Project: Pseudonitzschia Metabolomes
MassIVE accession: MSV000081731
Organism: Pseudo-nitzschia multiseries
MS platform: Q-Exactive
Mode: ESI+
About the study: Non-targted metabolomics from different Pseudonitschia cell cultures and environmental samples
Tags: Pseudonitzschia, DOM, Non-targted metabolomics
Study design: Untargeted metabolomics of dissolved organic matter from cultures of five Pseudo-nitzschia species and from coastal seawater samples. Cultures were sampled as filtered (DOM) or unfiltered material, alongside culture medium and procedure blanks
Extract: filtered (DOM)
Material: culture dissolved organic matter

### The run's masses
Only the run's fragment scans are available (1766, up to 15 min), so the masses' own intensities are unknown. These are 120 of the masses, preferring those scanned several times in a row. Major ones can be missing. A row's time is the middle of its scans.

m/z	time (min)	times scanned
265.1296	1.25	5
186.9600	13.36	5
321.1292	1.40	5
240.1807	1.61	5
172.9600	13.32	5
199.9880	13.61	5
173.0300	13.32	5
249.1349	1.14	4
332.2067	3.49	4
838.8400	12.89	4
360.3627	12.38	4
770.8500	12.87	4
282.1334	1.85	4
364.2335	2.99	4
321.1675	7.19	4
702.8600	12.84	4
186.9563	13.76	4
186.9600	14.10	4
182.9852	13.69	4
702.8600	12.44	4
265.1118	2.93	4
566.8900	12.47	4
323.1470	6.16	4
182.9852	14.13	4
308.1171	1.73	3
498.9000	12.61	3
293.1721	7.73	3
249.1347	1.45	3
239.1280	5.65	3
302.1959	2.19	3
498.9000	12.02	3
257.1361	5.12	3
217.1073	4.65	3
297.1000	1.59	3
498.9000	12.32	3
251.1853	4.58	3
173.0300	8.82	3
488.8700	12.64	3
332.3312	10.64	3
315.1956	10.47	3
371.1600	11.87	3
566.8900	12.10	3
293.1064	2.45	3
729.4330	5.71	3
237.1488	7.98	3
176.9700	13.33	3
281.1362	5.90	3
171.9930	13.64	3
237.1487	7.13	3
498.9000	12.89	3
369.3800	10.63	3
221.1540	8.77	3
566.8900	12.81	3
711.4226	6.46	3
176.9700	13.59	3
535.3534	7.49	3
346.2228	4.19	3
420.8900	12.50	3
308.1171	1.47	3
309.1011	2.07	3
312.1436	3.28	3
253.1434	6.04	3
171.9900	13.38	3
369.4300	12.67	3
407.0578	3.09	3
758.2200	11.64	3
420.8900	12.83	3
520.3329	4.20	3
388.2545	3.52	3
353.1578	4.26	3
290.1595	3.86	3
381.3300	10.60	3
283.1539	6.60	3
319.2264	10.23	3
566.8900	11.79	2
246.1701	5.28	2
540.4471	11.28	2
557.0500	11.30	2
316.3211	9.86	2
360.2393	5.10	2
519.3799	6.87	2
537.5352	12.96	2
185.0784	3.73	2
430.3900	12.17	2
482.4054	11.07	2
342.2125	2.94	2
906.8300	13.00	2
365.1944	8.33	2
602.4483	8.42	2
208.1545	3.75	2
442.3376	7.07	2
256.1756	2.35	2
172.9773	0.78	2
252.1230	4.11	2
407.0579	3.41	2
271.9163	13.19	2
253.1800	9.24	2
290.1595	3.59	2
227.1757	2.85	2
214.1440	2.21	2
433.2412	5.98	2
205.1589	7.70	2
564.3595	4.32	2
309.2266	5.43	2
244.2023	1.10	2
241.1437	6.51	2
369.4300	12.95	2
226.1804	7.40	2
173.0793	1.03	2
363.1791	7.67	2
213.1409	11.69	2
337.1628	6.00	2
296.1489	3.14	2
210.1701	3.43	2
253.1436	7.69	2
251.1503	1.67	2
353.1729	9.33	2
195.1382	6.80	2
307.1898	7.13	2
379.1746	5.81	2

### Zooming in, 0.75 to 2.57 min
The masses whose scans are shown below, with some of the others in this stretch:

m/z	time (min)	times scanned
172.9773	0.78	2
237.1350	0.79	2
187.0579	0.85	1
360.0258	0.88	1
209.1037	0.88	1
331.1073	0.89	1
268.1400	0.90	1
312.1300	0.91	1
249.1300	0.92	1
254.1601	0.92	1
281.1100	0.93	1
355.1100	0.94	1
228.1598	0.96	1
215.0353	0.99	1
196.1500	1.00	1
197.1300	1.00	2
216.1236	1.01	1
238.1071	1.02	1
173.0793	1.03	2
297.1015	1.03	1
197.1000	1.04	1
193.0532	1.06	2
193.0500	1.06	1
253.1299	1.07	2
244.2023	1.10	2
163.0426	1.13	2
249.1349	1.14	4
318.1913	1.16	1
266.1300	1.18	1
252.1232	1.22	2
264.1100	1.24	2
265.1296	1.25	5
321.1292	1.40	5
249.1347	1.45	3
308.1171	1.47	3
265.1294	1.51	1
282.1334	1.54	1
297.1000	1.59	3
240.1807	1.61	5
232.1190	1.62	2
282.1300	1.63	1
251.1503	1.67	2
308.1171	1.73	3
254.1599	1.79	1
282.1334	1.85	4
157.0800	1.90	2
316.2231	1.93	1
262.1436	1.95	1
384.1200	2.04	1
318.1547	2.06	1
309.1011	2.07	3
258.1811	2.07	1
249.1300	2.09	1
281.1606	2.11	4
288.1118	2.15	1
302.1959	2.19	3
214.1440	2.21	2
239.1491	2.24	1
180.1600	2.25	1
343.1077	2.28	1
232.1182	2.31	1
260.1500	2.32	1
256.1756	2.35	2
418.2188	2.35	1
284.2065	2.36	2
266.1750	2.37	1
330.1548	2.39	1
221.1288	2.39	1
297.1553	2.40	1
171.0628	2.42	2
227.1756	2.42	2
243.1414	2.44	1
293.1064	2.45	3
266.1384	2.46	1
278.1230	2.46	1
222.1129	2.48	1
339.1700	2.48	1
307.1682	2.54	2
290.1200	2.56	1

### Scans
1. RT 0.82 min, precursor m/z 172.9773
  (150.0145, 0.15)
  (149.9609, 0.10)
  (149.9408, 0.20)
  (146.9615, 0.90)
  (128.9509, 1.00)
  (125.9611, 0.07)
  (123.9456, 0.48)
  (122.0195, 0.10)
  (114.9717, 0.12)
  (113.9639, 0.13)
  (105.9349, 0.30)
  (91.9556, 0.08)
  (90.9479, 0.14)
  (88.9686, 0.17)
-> Reads as inorganic or metal-containing ion. Estimated probability 0.80.

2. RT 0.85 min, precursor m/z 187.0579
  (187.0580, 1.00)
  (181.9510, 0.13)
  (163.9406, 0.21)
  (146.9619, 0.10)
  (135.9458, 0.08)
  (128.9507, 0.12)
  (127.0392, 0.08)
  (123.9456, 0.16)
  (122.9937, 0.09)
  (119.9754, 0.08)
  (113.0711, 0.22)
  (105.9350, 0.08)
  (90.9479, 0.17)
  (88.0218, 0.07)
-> Likely formula C6H12O5 ([M+Na]+, ion C6H12NaO5+).

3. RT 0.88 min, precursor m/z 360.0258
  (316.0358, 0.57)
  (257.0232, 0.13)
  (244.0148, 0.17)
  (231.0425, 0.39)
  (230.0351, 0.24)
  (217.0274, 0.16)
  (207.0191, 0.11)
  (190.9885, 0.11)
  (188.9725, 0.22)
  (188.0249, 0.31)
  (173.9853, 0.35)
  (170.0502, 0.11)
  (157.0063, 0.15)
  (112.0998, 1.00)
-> Likely iron adduct ion: FeC11H16N2O8+. Estimated probability 0.77.

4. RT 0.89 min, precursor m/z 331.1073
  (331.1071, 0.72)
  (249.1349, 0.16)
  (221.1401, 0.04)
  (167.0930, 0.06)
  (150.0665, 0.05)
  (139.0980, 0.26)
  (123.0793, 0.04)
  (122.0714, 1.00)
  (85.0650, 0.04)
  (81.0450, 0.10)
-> Ion formula probably C12H19N4O5S+. Estimated probability 0.69.
Peak assignments:
- 81.0450 C4H5N2+
- 122.0714 C6H8N3+
- 139.0980 C6H11N4+
- 150.0665 C7H8N3O+
- 167.0930 C7H11N4O+
- 221.1401 C11H17N4O+
- 249.1349 C12H17N4O2+ loss of H2O3S
- 331.1071 C12H19N4O5S+ (precursor)
Ranked candidates for C12H18N4O5S [M+H]+:
- CC(=C(CCO)S(=O)(=O)O)N(C=O)Cc1cnc(C)nc1N 0.13
- none of these 0.87

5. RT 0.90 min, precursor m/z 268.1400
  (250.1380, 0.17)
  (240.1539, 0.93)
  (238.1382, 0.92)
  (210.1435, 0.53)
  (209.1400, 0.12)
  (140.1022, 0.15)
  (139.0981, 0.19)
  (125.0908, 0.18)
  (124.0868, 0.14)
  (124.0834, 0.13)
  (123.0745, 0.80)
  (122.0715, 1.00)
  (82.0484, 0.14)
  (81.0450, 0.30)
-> Losses from the precursor: C5H7NO3 to 139.0981. Small ions: 139.0981 C6H11N4+, 124.0868 C6H10N3+, 122.0715 C6H8N3+, 81.0450 C4H5N2+.

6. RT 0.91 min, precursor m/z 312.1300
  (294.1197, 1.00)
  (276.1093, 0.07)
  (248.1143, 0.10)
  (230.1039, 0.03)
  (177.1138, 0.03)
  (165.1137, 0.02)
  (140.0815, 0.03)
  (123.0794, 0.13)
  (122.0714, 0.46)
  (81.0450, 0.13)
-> Losses from the precursor: H2O to 294.1197. Formula candidates: C12H18N5O5+ 0.80. The first would be C12H17N5O5 as [M+H]+. If C12H18N5O5+: fragment formulas: 294.1197 C12H16N5O4+, 276.1093 C12H14N5O3+, 248.1143 C11H14N5O2+, 122.0714 C6H8N3+, 81.0450 C4H5N2+.

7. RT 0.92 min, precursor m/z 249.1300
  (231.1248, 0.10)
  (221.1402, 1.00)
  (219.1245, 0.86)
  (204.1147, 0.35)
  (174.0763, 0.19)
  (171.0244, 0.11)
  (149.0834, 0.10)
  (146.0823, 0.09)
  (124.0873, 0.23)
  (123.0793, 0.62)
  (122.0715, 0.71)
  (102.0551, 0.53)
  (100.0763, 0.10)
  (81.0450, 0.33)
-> Not annotated.

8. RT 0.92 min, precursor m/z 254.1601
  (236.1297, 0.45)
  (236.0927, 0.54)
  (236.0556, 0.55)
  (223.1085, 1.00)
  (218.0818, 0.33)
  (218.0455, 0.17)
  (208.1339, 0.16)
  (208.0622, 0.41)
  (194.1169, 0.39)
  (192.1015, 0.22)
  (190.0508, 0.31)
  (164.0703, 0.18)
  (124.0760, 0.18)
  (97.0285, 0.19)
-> Ion formula probably C10H24NO6+. This spectrum alone may not be enough to confirm it.

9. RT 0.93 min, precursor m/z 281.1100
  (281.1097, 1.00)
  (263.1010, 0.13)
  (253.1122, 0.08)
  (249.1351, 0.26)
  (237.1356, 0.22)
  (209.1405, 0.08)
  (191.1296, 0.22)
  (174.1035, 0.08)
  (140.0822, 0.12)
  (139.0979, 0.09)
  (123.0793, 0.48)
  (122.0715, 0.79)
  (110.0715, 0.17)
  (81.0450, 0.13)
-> Small ions: 81.0450 C4H5N2+.

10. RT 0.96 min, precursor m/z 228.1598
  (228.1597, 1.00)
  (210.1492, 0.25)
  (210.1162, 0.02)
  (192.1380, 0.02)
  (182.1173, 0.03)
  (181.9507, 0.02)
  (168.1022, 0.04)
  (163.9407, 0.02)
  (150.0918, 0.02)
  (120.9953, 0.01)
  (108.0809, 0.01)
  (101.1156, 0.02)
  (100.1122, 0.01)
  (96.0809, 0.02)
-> The ion is C12H22NO3+. Estimated probability 0.99.
Peak assignments:
- 96.0809 C6H10N+
- 100.1122 C6H14N+
- 108.0809 C7H10N+
- 150.0918 C9H12NO+
- 168.1022 C9H14NO2+ loss of C3H8O
- 182.1173 C10H16NO2+ loss of C2H6O
- 192.1380 C12H18NO+ loss of 2 H2O
- 210.1492 C12H20NO2+ loss of H2O
- 228.1597 C12H22NO3+ (precursor)

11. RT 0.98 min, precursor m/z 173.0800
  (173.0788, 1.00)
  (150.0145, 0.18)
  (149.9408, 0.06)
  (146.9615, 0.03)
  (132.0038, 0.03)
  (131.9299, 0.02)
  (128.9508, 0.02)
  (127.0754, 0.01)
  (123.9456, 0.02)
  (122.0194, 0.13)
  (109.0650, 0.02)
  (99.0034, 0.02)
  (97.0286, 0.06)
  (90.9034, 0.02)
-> Losses from the precursor: CH2O2 + H2O to 109.0650. Small ions: 127.0754 C7H11O2+, 109.0650 C7H9O+, 97.0286 C5H5O2+.

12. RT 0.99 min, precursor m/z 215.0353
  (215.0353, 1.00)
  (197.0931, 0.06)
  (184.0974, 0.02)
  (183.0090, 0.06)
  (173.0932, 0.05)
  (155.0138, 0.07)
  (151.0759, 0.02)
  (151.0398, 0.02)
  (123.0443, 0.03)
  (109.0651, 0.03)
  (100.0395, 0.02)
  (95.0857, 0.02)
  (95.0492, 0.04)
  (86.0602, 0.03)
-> Likely formula C7H12O4S ([M+Na]+, ion C7H12NaO4S+).

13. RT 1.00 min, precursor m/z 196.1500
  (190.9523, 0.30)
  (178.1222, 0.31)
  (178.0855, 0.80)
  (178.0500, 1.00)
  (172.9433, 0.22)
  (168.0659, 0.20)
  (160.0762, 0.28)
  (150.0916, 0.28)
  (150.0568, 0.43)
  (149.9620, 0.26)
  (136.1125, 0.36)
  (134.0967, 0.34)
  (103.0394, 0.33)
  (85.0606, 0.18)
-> No annotation.

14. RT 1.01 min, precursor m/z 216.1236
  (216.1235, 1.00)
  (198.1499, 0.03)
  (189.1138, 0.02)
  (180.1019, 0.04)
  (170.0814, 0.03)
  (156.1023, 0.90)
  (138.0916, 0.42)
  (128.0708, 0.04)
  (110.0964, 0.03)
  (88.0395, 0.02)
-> The ion is C10H18NO4+. Estimated probability 1.00.
Peak assignments:
- 128.0708 C6H10NO2+ loss of C4H8O2
- 138.0916 C8H12NO+ loss of C2H6O3
- 156.1023 C8H14NO2+ loss of C2H4O2
- 180.1019 C10H14NO2+ loss of 2 H2O
- 216.1235 C10H18NO4+ (precursor)

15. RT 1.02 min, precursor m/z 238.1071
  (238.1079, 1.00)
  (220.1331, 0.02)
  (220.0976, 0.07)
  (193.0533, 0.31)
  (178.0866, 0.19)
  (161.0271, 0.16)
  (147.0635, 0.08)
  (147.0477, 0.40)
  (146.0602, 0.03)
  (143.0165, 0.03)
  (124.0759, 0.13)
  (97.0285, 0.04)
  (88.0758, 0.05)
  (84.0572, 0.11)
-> Ion formula probably C12H16NO4+. This scan alone may not settle the call.

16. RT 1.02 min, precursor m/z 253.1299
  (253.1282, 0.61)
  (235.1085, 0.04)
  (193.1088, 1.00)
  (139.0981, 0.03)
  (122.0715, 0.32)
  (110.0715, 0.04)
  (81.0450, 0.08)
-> Losses from the precursor: C2H4O2 to 193.1088. Formula candidates: C11H17N4O3+ 0.81. The first would be C11H16N4O3 as [M+H]+. If C11H17N4O3+: peaks explained: 193.1088 C9H13N4O+, 122.0715 C6H8N3+, 110.0715 C5H8N3+, 81.0450 C4H5N2+.

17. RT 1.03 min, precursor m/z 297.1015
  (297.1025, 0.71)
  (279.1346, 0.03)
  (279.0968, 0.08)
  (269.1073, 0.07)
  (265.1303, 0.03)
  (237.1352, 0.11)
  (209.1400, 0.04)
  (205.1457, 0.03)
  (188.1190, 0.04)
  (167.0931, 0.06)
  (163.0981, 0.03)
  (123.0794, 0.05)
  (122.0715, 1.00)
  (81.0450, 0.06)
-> Ion formula probably C12H17N4O3S+. This scan alone may not settle the call. Estimated probability 0.74.
Peak assignments:
- 81.0450 C4H5N2+
- 122.0715 C6H8N3+
- 167.0931 C7H11N4O+
- 237.1352 C11H17N4O2+ loss of COS
- 269.1073 C11H17N4O2S+ loss of CO
- 297.1025 C12H17N4O3S+ (precursor)

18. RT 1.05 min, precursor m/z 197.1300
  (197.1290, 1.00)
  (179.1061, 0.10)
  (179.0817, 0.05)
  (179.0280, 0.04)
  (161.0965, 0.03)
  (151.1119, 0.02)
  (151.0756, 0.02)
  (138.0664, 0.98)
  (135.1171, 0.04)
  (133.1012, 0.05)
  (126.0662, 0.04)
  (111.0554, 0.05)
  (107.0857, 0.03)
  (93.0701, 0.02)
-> Small ions: 111.0554 C5H7N2O+.

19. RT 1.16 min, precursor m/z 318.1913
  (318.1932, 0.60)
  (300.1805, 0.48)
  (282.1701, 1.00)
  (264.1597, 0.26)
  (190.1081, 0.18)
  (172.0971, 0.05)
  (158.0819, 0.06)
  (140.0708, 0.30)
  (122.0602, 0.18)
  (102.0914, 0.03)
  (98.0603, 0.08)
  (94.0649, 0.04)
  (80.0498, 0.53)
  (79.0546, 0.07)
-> Likely formula C15H27NO6 ([M+H]+, ion C15H28NO6+). Estimated probability 0.95.
Peak assignments:
- 79.0546 C6H7+
- 80.0498 C5H6N+
- 94.0649 C6H8N+
- 98.0603 C5H8NO+
- 122.0602 C7H8NO+
- 140.0708 C7H10NO2+
- 158.0819 C7H12NO3+
- 172.0971 C8H14NO3+
- 190.1081 C8H16NO4+
- 264.1597 C15H22NO3+ loss of 3 H2O
- 282.1701 C15H24NO4+ loss of 2 H2O
- 300.1805 C15H26NO5+ loss of H2O
- 318.1932 C15H28NO6+ (precursor)

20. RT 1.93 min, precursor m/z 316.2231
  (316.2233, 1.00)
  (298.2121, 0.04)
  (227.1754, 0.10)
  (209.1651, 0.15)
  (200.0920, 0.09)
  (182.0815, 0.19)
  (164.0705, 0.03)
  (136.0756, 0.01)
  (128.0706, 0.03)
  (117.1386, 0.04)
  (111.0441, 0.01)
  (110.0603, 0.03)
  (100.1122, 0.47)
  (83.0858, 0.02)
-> Ion formula probably C15H30N3O4+. Estimated probability 0.73.
Peak assignments:
- 100.1122 C6H14N+
- 110.0603 C6H8NO+
- 117.1386 C6H17N2+
- 128.0706 C6H10NO2+
- 164.0705 C9H10NO2+
- 200.0920 C9H14NO4+
- 209.1651 C12H21N2O+
- 227.1754 C12H23N2O2+ loss of C3H7NO2
- 298.2121 C15H28N3O3+ loss of H2O
- 316.2233 C15H30N3O4+ (precursor)

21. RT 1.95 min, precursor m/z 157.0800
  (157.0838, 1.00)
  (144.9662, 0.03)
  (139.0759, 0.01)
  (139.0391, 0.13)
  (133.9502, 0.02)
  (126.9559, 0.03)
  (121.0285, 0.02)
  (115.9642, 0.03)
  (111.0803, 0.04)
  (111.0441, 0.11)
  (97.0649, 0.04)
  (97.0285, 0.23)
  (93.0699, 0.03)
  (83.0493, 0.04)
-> Small ions: 93.0699 C7H9+.

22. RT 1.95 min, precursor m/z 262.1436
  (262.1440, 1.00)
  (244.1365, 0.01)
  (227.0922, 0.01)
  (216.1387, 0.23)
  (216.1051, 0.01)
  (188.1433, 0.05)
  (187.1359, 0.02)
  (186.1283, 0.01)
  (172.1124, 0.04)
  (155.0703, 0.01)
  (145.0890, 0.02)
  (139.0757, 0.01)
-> Likely formula C15H19NO3 ([M+H]+, ion C15H20NO3+). Estimated probability 0.89.
Peak assignments:
- 172.1124 C12H14N+ loss of C3H6O3
- 188.1433 C13H18N+ loss of C2H2O3
- 216.1387 C14H18NO+ loss of CH2O2
- 262.1440 C15H20NO3+ (precursor)

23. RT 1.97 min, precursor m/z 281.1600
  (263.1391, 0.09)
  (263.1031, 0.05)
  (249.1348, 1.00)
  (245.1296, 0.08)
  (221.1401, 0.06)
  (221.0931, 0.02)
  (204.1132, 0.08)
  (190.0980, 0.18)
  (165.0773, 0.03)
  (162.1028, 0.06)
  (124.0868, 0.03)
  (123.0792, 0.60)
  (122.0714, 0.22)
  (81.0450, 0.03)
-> Ion formula probably C12H25O7+. This spectrum alone may not be enough to confirm it.

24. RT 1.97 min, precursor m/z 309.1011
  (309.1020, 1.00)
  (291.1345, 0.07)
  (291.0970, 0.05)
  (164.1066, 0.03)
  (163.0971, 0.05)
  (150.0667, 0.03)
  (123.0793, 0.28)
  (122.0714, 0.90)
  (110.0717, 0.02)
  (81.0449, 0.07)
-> [M+H]+ of C13H16N4O3S; best candidate, uncertain: cycotiamine, CC(=C1CCOC(=O)S1)N(C=O)Cc1cnc(C)nc1N. Estimated probability 0.52.
Peak assignments:
- 81.0449 C4H5N2+
- 122.0714 C6H8N3+
- 123.0793 C6H9N3+•
- 163.0971 C8H11N4+
- 309.1020 C13H17N4O3S+ (precursor)
Ranked candidates for C13H16N4O3S [M+H]+:
- cycotiamine, CC(=C1CCOC(=O)S1)N(C=O)Cc1cnc(C)nc1N 0.52
- none of these 0.48

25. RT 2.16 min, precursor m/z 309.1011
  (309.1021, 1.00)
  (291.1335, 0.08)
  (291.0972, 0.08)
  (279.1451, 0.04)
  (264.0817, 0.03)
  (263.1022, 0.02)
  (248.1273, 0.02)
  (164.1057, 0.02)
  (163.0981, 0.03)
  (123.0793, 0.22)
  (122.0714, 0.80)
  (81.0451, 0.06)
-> [M+H]+ of C13H16N4O3S; best candidate, uncertain: cycotiamine, CC(=C1CCOC(=O)S1)N(C=O)Cc1cnc(C)nc1N. Estimated probability 0.52.
Peak assignments:
- 81.0451 C4H5N2+
- 122.0714 C6H8N3+
- 123.0793 C6H9N3+•
- 309.1021 C13H17N4O3S+ (precursor)
Ranked candidates for C13H16N4O3S [M+H]+:
- cycotiamine, CC(=C1CCOC(=O)S1)N(C=O)Cc1cnc(C)nc1N 0.52
- none of these 0.48

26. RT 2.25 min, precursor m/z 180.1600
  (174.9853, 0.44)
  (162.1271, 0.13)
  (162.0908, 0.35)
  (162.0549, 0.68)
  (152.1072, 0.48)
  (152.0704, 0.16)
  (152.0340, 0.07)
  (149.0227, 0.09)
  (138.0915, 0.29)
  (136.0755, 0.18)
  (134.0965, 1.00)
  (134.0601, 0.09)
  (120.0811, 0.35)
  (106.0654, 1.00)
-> Unassigned.

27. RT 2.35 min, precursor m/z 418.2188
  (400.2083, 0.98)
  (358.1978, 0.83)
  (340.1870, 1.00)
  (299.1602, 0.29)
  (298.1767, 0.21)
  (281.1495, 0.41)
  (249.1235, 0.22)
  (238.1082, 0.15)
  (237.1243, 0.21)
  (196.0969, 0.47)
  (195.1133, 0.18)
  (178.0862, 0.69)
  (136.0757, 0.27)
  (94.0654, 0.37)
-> Likely formula C18H31N3O8 ([M+H]+, ion C18H32N3O8+). Estimated probability 0.79.
Peak assignments:
- 94.0654 C6H8N+
- 136.0757 C8H10NO+
- 178.0862 C10H12NO2+
- 195.1133 C10H15N2O2+
- 196.0969 C10H14NO3+
- 237.1243 C12H17N2O3+
- 238.1082 C12H16NO4+
- 281.1495 C14H21N2O4+
- 298.1767 C14H24N3O4+
- 299.1602 C14H23N2O5+
- 340.1870 C16H26N3O5+ loss of C2H6O3
- 358.1978 C16H28N3O6+ loss of C2H4O2
- 400.2083 C18H30N3O7+ loss of H2O

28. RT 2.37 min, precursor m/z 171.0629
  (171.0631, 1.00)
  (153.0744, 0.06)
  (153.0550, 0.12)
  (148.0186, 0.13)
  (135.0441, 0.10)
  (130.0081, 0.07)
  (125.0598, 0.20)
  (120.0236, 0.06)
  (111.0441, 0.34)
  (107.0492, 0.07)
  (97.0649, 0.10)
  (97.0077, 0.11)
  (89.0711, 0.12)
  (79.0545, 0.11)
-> Likely formula C6H12O4 ([M+Na]+, ion C6H12NaO4+).

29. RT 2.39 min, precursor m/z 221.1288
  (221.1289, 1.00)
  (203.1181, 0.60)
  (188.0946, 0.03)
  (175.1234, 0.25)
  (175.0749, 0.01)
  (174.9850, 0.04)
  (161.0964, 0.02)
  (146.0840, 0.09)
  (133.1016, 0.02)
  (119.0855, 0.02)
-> Likely formula C12H16N2O2 ([M+H]+, ion C12H17N2O2+). Estimated probability 0.87.
Peak assignments:
- 146.0840 C9H10N2+•
- 175.1234 C11H15N2+ loss of CH2O2
- 203.1181 C12H15N2O+ loss of H2O
- 221.1289 C12H17N2O2+ (precursor)

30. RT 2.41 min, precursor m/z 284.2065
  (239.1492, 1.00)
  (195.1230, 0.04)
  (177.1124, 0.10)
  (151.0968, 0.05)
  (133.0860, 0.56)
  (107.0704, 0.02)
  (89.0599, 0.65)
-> [M+NH4]+ of C12H26O6; best candidate, uncertain: 3,6,9,12,15-Pentaoxaheptadecan-1-ol, CCOCCOCCOCCOCCOCCO. Estimated probability 0.55. Likely class: Organooxygen compounds.
Peak assignments:
- 89.0599 C4H9O2+
- 133.0860 C6H13O3+
- 151.0968 C6H15O4+
- 195.1230 C8H19O5+ loss of C4H11NO
- 239.1492 C10H23O6+ loss of C2H7N
Ranked candidates for C12H26O6 [M+NH4]+:
- 3,6,9,12,15-Pentaoxaheptadecan-1-ol, CCOCCOCCOCCOCCOCCO 0.55
- none of these 0.45

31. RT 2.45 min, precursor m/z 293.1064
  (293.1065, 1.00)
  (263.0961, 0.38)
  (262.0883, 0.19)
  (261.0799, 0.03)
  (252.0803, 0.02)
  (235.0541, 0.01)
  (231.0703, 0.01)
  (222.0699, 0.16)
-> Losses from the precursor: CH2O to 263.0961. Formula candidates: C13H17N4O2S+ 0.12.

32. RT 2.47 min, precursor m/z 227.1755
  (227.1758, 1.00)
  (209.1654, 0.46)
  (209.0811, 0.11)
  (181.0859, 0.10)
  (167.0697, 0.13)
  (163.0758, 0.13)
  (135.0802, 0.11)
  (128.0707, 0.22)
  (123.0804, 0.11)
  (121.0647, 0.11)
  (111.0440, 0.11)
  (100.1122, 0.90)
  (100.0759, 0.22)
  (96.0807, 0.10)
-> The ion is C12H23N2O2+. This scan alone may not settle the call. Estimated probability 0.97.
Peak assignments:
- 96.0807 C6H10N+
- 100.0759 C5H10NO+
- 100.1122 C6H14N+
- 111.0440 C6H7O2+
- 121.0647 C8H9O+
- 123.0804 C8H11O+
- 128.0707 C6H10NO2+ loss of C6H13N
- 135.0802 C9H11O+
- 209.1654 C12H21N2O+ loss of H2O
- 227.1758 C12H23N2O2+ (precursor)

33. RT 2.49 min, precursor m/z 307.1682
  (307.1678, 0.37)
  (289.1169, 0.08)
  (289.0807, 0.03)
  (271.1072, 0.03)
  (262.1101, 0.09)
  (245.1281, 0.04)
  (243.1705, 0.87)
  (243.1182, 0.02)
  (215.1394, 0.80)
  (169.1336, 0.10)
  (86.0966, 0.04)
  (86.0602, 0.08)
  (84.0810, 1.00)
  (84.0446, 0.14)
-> Small ions: 169.1336 C9H17N2O+, 86.0602 C4H8NO+, 84.0810 C5H10N+, 84.0446 C4H6NO+. Often a marker: 84.0810 (lysine or pipecolate immonium); isomers are possible. Formula candidates: C13H27N2O4S+ 0.19.

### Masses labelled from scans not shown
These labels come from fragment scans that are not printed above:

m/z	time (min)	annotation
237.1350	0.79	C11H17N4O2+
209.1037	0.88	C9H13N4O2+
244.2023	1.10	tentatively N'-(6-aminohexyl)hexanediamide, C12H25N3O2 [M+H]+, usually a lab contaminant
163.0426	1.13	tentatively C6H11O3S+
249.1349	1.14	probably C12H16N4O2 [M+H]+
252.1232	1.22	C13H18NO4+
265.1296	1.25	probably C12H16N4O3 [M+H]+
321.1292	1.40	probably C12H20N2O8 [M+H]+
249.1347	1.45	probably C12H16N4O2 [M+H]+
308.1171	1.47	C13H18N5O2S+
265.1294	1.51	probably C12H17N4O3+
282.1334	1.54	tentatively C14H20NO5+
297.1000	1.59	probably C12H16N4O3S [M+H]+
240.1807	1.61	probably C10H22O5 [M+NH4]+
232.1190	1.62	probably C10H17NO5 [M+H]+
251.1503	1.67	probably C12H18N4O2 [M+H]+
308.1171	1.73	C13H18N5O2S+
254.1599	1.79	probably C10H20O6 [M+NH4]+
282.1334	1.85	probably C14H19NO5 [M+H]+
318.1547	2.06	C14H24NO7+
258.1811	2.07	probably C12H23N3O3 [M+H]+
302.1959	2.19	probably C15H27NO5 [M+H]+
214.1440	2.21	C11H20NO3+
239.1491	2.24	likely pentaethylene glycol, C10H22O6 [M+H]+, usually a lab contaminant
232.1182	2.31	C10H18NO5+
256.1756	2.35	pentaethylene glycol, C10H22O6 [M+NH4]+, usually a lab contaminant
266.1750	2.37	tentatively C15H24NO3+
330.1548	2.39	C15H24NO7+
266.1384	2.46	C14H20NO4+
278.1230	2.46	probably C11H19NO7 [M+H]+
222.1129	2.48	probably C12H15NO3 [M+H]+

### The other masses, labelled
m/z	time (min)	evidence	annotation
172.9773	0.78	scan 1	probably an inorganic or metal-containing ion
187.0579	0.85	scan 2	probably C6H12O5 [M+Na]+
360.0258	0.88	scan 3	probably an iron adduct ion
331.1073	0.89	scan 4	tentatively C12H19N4O5S+
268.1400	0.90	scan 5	unassigned
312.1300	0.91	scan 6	unassigned
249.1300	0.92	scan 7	unassigned
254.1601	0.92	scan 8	tentatively C10H24NO6+
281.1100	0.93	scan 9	unassigned
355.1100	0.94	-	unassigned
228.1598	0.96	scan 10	C12H22NO3+
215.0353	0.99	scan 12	probably C7H12O4S [M+Na]+
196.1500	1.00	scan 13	unassigned
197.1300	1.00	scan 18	unassigned
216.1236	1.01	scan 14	C10H18NO4+
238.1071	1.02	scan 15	tentatively C12H16NO4+
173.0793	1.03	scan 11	unassigned
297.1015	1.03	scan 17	tentatively C12H17N4O3S+
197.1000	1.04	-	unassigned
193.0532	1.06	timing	probably [M+H]+ of the molecule that gives 215.0353 (C7H12O4S)
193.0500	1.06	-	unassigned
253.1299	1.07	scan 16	unassigned
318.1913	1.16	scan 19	probably C15H27NO6 [M+H]+
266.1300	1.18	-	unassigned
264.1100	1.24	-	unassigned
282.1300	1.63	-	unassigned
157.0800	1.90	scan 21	unassigned
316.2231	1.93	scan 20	tentatively C15H30N3O4+
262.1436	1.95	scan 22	probably C15H19NO3 [M+H]+
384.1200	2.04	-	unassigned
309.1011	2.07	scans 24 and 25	tentatively cycotiamine, C13H16N4O3S [M+H]+
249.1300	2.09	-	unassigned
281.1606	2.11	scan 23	tentatively C12H25O7+
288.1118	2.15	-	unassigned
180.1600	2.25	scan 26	unassigned
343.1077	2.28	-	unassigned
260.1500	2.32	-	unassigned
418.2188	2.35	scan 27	probably C18H31N3O8 [M+H]+
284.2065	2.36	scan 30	tentatively 3,6,9,12,15-Pentaoxaheptadecan-1-ol, C12H26O6 [M+NH4]+, usually a lab contaminant
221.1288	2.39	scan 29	probably C12H16N2O2 [M+H]+
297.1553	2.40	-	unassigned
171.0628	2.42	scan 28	probably C6H12O4 [M+Na]+
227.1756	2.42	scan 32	probably C12H23N2O2+
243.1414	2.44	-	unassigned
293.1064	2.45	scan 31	unassigned
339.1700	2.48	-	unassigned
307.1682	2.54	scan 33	unassigned
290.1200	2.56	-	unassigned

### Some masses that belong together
- At 0.99 min, 2 masses probably come from one molecule, C7H12O4S: 215.0353 [M+Na]+ and 193.0532 [M+H]+.